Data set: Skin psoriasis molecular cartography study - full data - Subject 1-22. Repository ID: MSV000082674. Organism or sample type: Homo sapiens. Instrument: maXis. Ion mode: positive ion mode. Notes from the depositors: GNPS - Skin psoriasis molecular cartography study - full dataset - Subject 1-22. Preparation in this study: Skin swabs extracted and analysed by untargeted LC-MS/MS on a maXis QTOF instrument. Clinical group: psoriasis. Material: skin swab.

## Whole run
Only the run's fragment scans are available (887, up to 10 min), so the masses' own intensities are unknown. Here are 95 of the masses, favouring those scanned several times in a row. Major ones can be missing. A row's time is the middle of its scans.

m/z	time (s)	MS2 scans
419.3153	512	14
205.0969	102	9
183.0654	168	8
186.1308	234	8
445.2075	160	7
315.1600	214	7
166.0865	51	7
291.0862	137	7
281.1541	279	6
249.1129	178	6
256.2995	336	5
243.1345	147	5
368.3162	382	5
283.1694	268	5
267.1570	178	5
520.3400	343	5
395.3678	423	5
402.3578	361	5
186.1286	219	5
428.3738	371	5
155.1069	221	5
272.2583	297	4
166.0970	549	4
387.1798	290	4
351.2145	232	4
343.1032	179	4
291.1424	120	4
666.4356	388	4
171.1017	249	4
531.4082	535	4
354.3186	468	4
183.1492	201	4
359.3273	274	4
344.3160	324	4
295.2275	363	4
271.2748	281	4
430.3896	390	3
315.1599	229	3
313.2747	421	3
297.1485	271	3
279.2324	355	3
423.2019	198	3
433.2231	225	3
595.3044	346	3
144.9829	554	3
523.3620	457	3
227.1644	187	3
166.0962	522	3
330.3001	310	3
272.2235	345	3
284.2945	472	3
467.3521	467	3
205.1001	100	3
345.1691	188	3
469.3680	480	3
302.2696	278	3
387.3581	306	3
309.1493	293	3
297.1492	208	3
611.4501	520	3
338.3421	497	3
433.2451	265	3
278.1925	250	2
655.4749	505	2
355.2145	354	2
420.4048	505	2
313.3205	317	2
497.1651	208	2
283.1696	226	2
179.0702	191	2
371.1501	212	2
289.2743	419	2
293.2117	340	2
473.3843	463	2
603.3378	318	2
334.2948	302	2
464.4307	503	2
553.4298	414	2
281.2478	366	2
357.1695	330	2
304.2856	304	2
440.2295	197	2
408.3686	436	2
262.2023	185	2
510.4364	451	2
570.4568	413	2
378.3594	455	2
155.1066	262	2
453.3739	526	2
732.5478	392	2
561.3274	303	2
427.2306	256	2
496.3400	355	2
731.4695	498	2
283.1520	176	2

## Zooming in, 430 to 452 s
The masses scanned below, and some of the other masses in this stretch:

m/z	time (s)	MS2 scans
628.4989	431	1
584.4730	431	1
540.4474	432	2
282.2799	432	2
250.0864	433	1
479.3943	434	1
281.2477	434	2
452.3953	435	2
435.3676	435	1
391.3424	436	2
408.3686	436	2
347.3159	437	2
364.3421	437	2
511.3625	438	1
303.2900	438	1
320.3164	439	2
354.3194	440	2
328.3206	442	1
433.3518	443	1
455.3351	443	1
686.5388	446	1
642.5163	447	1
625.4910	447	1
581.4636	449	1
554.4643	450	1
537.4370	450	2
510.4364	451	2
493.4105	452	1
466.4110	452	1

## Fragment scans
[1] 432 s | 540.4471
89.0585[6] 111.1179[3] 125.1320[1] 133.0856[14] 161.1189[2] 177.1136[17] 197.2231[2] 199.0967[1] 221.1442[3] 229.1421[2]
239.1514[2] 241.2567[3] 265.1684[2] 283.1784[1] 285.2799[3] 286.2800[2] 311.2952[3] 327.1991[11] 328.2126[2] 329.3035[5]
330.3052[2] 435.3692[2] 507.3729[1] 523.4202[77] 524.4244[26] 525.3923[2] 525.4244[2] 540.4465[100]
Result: Best ion formula, uncertain: C28H62NO8+. Confidence 0.78.
Peak assignments:
- m/z 540.4465 C28H62NO8+ (precursor)
- m/z 523.4202 C28H59O8+ loss of NH3
- m/z 327.1991 C14H31O8+
- m/z 285.2799 C18H37O2+
- m/z 111.1179 C8H15+

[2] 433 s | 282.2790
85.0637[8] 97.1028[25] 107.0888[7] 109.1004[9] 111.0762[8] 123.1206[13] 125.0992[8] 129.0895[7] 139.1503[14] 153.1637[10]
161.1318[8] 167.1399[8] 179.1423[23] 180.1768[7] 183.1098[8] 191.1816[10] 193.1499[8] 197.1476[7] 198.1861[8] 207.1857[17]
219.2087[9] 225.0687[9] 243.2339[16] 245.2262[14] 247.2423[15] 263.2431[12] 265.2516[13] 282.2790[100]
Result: Best ion formula, uncertain: C18H36NO+.

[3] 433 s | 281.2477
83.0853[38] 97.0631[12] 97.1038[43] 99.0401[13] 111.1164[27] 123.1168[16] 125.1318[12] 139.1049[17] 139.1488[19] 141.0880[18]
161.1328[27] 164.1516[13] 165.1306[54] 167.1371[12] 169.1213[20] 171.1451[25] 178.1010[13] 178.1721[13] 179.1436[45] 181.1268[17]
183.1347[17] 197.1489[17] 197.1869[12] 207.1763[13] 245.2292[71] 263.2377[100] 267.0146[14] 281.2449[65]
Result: Composition C18H33O2+; not identified further.

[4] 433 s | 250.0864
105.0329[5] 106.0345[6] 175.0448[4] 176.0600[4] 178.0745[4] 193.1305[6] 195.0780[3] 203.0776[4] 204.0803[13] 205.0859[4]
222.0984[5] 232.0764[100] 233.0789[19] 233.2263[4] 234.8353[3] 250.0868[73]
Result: C16H12NO2+; most likely C16H11NO2 as [M+H]+. No structure assigned. This scan alone may not settle the call. Confidence 0.92.
Peak assignments:
- m/z 250.0868 C16H12NO2+ (precursor)
- m/z 232.0764 C16H10NO+ loss of H2O
- m/z 204.0803 C15H10N+ loss of CH2O2
- m/z 105.0329 C7H5O+ loss of C9H7NO

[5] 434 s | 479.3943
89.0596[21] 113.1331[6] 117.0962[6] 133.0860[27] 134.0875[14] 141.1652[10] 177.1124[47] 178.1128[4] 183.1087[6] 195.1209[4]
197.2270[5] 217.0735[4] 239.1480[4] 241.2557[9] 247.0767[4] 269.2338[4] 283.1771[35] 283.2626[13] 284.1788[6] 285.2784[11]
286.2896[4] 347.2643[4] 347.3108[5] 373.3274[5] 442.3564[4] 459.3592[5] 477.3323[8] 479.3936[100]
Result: C26H55O7+; most likely C26H54O7 as [M+H]+. No structure assigned. Confidence 0.73.
Candidates for C26H54O7 [M+H]+, with the chance of each:
- 3,6,9,12,15,18-Hexaoxadotriacontan-1-ol, CCCCCCCCCCCCCCOCCOCCOCCOCCOCCOCCO 0.38
- CC(C)(C)OCCCCCCCCCCCCOCCOCCOCCOCCOCCO 0.07
- CCCCCCCCCCCCCCC(O)COCCOCCOCCOCCOCCO 0.06
- CCCCCCCCCCOCCOCCOCCOCCOCCOCCCCCCO 0.06
- CCCCCCCCOCCOCCOCCOCCOCCOCCOCCCCCC 0.06
- something else 0.37
Peak assignments:
- m/z 479.3936 C26H55O7+ (precursor)
- m/z 285.2784 C18H37O2+ loss of C8H18O5
- m/z 283.1771 C12H27O7+ loss of C14H28
- m/z 239.1480 C10H23O6+
- m/z 197.2270 C14H29+
- m/z 113.1331 C8H17+

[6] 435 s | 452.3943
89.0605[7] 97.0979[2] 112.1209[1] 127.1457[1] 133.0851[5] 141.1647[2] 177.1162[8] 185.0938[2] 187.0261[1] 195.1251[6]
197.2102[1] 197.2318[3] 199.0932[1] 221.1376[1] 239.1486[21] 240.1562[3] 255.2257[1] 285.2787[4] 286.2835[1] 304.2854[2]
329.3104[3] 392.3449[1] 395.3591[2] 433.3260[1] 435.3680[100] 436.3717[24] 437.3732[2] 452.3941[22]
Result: [M+NH4]+ of C24H50O6; a weak lead is CCCCCCCCCCCCCCOCCOCCOCCOCCOCCO or something close to it. Confidence 0.65. Class: Organooxygen compounds.
Peak assignments:
- m/z 452.3941 C24H54NO6+ (precursor)
- m/z 435.3680 C24H51O6+ loss of NH3
- m/z 239.1486 C10H23O6+

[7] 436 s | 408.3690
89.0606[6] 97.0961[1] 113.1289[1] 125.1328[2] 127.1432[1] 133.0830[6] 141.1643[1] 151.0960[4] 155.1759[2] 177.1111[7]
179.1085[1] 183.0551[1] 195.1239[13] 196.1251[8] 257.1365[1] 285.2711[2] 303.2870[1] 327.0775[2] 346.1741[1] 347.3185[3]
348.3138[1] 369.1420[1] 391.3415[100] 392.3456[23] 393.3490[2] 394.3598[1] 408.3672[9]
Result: [M+NH4]+ of C22H46O5; a weak lead is 2-[2-[2-(2-tetradecoxyethoxy)ethoxy]ethoxy]ethanol, CCCCCCCCCCCCCCOCCOCCOCCOCCO or something close to it. Confidence 0.61.
Peak assignments:
- m/z 408.3672 C22H50NO5+ (precursor)
- m/z 391.3415 C22H47O5+ loss of NH3
- m/z 195.1239 C8H19O5+

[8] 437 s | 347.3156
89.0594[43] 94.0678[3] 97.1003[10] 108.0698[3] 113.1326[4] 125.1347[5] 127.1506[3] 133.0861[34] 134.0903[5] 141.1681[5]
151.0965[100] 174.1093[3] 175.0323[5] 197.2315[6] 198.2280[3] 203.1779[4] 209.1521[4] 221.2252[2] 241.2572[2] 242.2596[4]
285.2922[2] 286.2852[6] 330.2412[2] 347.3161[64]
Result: [M+H]+ of C20H42O4; probably 2-[2-(2-tetradecoxyethoxy)ethoxy]ethanol, CCCCCCCCCCCCCCOCCOCCOCCO or a near isomer. Confidence 0.70. Class: Organooxygen compounds.
Peak assignments:
- m/z 347.3161 C20H43O4+ (precursor)
- m/z 151.0965 C6H15O4+ loss of C14H28
- m/z 97.1003 C7H13+

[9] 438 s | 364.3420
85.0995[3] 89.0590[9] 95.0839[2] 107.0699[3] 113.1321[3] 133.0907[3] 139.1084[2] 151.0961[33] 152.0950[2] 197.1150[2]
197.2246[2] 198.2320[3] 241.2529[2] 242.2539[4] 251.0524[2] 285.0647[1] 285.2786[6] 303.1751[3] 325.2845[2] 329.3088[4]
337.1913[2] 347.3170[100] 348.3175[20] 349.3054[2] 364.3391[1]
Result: Elutes with scan 8, and together they fit one molecule, C20H42O4, as [M+H]+ there and [M+NH4]+ here. That would make the ion C20H46NO4+.
Candidates for C20H42O4 [M+NH4]+, with the chance of each:
- 2-[2-(2-tetradecoxyethoxy)ethoxy]ethanol, CCCCCCCCCCCCCCOCCOCCOCCO 0.36
- CC(C)CCCCCCCCCCCOCCOCCOCCO (in silico) 0.03
- something else 0.61
Peak assignments:
- m/z 364.3391 C20H46NO4+ (precursor)
- m/z 347.3170 C20H43O4+ loss of NH3
- m/z 285.2786 C18H37O2+
- m/z 151.0961 C6H15O4+

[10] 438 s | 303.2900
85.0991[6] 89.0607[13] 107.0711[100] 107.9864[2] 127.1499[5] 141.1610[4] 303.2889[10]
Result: [M+H]+ of C18H38O3; a weak lead is 2-(2-tetradecoxyethoxy)ethanol, CCCCCCCCCCCCCCOCCOCCO or something close to it. Confidence 0.52.
Peak assignments:
- m/z 303.2889 C18H39O3+ (precursor)
- m/z 107.0711 C4H11O3+ loss of C14H28

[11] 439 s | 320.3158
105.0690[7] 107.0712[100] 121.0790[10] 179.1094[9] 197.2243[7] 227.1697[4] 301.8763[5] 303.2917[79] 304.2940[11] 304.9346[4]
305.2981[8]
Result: Comes out with scan 10, and together they fit one molecule, C18H38O3, as [M+H]+ there and [M+NH4]+ here. [M+NH4]+ of C18H38O3; a weak lead is 2-(2-tetradecoxyethoxy)ethanol, CCCCCCCCCCCCCCOCCOCCO or something close to it. This scan alone may not settle the call. Confidence 0.56.
Peak assignments:
- m/z 107.0712 C4H11O3+

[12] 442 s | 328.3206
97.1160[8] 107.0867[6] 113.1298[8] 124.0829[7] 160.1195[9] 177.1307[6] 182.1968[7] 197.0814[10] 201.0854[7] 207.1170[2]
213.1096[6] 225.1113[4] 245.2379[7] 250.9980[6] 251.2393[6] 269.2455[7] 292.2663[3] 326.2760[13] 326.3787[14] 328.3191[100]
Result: Best ion formula, uncertain: C20H42NO2+.

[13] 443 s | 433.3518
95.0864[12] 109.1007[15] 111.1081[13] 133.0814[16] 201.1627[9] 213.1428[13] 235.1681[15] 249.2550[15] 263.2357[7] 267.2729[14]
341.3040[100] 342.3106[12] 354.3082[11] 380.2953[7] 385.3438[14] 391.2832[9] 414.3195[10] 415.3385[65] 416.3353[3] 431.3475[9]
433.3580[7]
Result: C24H49O6+; most likely C24H48O6 as [M+H]+. No structure assigned. Confidence 0.85.
Candidates for C24H48O6 [M+H]+, with the chance of each:
- 3-(2,3-Dihydroxypropoxy)-2-hydroxypropyl stearate, CCCCCCCCCCCCCCCCCC(=O)OCC(O)COCC(O)CO 0.43
- [2-(2,3-dihydroxypropoxy)-3-hydroxypropyl] octadecanoate, CCCCCCCCCCCCCCCCCC(=O)OCC(CO)OCC(O)CO 0.11
- CC(C)CCCCCCCCCCCCCCC(=O)OCC(O)COCC(O)CO 0.10
- CCCCCCCCCCCCCCCCCC(=O)OC(CO)COCC(O)CO 0.06
- something else 0.30
Peak assignments:
- m/z 415.3385 C24H47O5+ loss of H2O
- m/z 341.3040 C21H41O3+ loss of C3H8O3
- m/z 235.1681 C15H23O2+
- m/z 201.1627 C15H21+
- m/z 109.1007 C8H13+
- m/z 95.0864 C7H11+

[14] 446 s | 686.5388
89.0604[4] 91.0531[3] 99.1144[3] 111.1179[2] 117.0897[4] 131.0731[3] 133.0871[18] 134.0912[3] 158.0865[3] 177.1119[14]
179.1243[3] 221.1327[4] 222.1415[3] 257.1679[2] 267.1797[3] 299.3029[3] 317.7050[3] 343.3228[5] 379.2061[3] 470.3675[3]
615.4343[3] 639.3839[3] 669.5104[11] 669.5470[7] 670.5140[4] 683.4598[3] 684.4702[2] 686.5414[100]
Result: Best ion formula, uncertain: C35H76NO11+. Confidence 0.75. Class: Organooxygen compounds.
Peak assignments:
- m/z 686.5414 C35H76NO11+ (precursor)
- m/z 669.5104 C35H73O11+ loss of NH3
- m/z 267.1797 C12H27O6+
- m/z 222.1415 C17H18+•
- m/z 221.1327 C17H17+
- m/z 177.1119 C8H17O4+
- m/z 133.0871 C6H13O3+
- m/z 117.0897 C6H13O2+
- m/z 111.1179 C8H15+
- m/z 91.0531 C7H7+
- m/z 89.0604 C4H9O2+

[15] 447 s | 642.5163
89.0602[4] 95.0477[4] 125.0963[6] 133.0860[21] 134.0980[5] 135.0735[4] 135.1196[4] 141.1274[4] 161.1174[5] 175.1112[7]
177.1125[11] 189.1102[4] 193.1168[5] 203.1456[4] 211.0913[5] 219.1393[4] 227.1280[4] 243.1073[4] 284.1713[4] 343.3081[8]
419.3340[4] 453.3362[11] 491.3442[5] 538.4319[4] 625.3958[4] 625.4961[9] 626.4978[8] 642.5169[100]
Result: Best ion formula, uncertain: C33H72NO10+. This scan alone may not settle the call.

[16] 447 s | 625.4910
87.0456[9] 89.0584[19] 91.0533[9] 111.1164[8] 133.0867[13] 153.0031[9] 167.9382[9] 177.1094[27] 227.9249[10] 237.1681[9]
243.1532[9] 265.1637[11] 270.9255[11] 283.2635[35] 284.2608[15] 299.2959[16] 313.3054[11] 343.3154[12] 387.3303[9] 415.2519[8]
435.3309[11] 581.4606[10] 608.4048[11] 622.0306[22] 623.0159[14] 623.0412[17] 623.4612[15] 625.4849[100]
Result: Best ion formula, uncertain: C33H69O10+. This ion alone may not settle the call.

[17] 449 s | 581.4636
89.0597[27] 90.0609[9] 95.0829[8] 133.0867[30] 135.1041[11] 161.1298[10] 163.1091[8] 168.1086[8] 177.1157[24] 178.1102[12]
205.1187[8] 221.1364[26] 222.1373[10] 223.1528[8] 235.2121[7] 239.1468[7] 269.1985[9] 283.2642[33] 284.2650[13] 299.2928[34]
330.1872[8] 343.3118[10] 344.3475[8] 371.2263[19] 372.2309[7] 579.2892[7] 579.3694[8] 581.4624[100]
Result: Best ion formula, uncertain: C31H65O9+. This scan alone may not settle the call.

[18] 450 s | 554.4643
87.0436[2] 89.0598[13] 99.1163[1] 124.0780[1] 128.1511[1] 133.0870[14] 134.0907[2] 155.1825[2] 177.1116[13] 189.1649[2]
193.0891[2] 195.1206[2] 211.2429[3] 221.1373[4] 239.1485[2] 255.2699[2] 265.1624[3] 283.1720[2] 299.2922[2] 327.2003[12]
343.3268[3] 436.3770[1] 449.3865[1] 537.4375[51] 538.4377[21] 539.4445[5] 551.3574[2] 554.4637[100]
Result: [M+NH4]+ of C29H60O8; a weak lead is CCCCCCCCCCCCCCCOCCOCCOCCOCCOCCOCCOCCO or something close to it. Confidence 0.64. Class: Organooxygen compounds.
Peak assignments:
- m/z 554.4637 C29H64NO8+ (precursor)
- m/z 537.4375 C29H61O8+ loss of NH3
- m/z 327.2003 C14H31O8+
- m/z 265.1624 C12H25O6+
- m/z 239.1485 C10H23O6+
- m/z 211.2429 C15H31+

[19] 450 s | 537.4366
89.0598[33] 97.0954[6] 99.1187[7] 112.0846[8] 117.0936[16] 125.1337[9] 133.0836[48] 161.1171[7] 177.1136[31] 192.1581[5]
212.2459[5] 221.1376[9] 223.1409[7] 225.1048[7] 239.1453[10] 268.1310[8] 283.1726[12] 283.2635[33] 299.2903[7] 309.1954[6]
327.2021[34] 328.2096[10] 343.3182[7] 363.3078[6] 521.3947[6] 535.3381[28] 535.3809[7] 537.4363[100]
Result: Appears at about the same time as scan 18, and together they fit one molecule, C29H60O8, as [M+NH4]+ there and [M+H]+ here. The ion is then C29H61O8+.

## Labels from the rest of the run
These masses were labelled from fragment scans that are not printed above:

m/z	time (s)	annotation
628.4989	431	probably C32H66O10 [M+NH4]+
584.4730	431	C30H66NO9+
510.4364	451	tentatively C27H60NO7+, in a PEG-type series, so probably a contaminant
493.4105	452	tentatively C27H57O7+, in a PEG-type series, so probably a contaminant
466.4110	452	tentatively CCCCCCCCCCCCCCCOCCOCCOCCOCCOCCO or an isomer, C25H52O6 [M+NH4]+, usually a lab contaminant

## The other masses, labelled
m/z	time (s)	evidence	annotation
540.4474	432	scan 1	tentatively C28H62NO8+
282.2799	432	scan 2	tentatively C18H36NO+
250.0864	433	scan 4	probably C16H11NO2 [M+H]+
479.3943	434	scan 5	probably C26H54O7 [M+H]+, in a PEG-type series, so probably a contaminant
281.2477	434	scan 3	probably C18H33O2+
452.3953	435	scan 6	tentatively CCCCCCCCCCCCCCOCCOCCOCCOCCOCCO or an isomer, C24H50O6 [M+NH4]+, usually a lab contaminant
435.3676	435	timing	probably [M+H]+ of the molecule that gives 452.3953 (tentatively CCCCCCCCCCCCCCOCCOCCOCCOCCOCCO or an isomer), usually a lab contaminant
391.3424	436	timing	probably [M+H]+ of the molecule that gives 408.3686 (C22H46O5), usually a lab contaminant
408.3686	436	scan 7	tentatively 2-[2-[2-(2-tetradecoxyethoxy)ethoxy]ethoxy]ethanol or an isomer, C22H46O5 [M+NH4]+, usually a lab contaminant
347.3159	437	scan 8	likely 2-[2-(2-tetradecoxyethoxy)ethoxy]ethanol or an isomer, C20H42O4 [M+H]+, usually a lab contaminant
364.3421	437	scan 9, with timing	probably [M+NH4]+ of the molecule that gives 347.3159 (likely 2-[2-(2-tetradecoxyethoxy)ethoxy]ethanol or an isomer), usually a lab contaminant
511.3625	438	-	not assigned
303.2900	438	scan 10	tentatively 2-(2-tetradecoxyethoxy)ethanol or an isomer, C18H38O3 [M+H]+, usually a lab contaminant
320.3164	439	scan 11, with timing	probably [M+NH4]+ of the molecule that gives 303.2900 (tentatively 2-(2-tetradecoxyethoxy)ethanol or an isomer), usually a lab contaminant
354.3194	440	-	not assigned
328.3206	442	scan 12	tentatively C20H42NO2+
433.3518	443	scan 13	probably C24H48O6 [M+H]+
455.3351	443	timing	probably [M+Na]+ of the molecule that gives 433.3518 (C24H48O6)
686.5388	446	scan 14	tentatively C35H76NO11+
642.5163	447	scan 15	tentatively C33H72NO10+
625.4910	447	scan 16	tentatively C33H69O10+, in a PEG-type series, so probably a contaminant
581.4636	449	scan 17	tentatively C31H65O9+, in a PEG-type series, so probably a contaminant
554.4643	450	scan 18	tentatively CCCCCCCCCCCCCCCOCCOCCOCCOCCOCCOCCOCCO or an isomer, C29H60O8 [M+NH4]+, usually a lab contaminant
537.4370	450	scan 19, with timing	probably [M+H]+ of the molecule that gives 554.4643 (tentatively CCCCCCCCCCCCCCCOCCOCCOCCOCCOCCOCCOCCO or an isomer), usually a lab contaminant

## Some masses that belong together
- At 435 s, 2 masses probably come from one molecule, tentatively CCCCCCCCCCCCCCOCCOCCOCCOCCOCCO or an isomer (C24H50O6), usually a lab contaminant: 452.3953 [M+NH4]+ and 435.3676 [M+H]+.
- At 436 s, 2 masses probably come from one molecule, tentatively 2-[2-[2-(2-tetradecoxyethoxy)ethoxy]ethoxy]ethanol or an isomer (C22H46O5), usually a lab contaminant: 408.3686 [M+NH4]+ and 391.3424 [M+H]+.
- At 437 s, 2 masses probably come from one molecule, likely 2-[2-(2-tetradecoxyethoxy)ethoxy]ethanol or an isomer (C20H42O4), usually a lab contaminant: 347.3159 [M+H]+ and 364.3421 [M+NH4]+.
- At 438 s, 2 masses probably come from one molecule, tentatively 2-(2-tetradecoxyethoxy)ethanol or an isomer (C18H38O3), usually a lab contaminant: 303.2900 [M+H]+ and 320.3164 [M+NH4]+.
- At 443 s, 2 masses probably come from one molecule, C24H48O6: 433.3518 [M+H]+ and 455.3351 [M+Na]+.
- At 450 s, 2 masses probably come from one molecule, tentatively CCCCCCCCCCCCCCCOCCOCCOCCOCCOCCOCCOCCO or an isomer (C29H60O8), usually a lab contaminant: 554.4643 [M+NH4]+ and 537.4370 [M+H]+.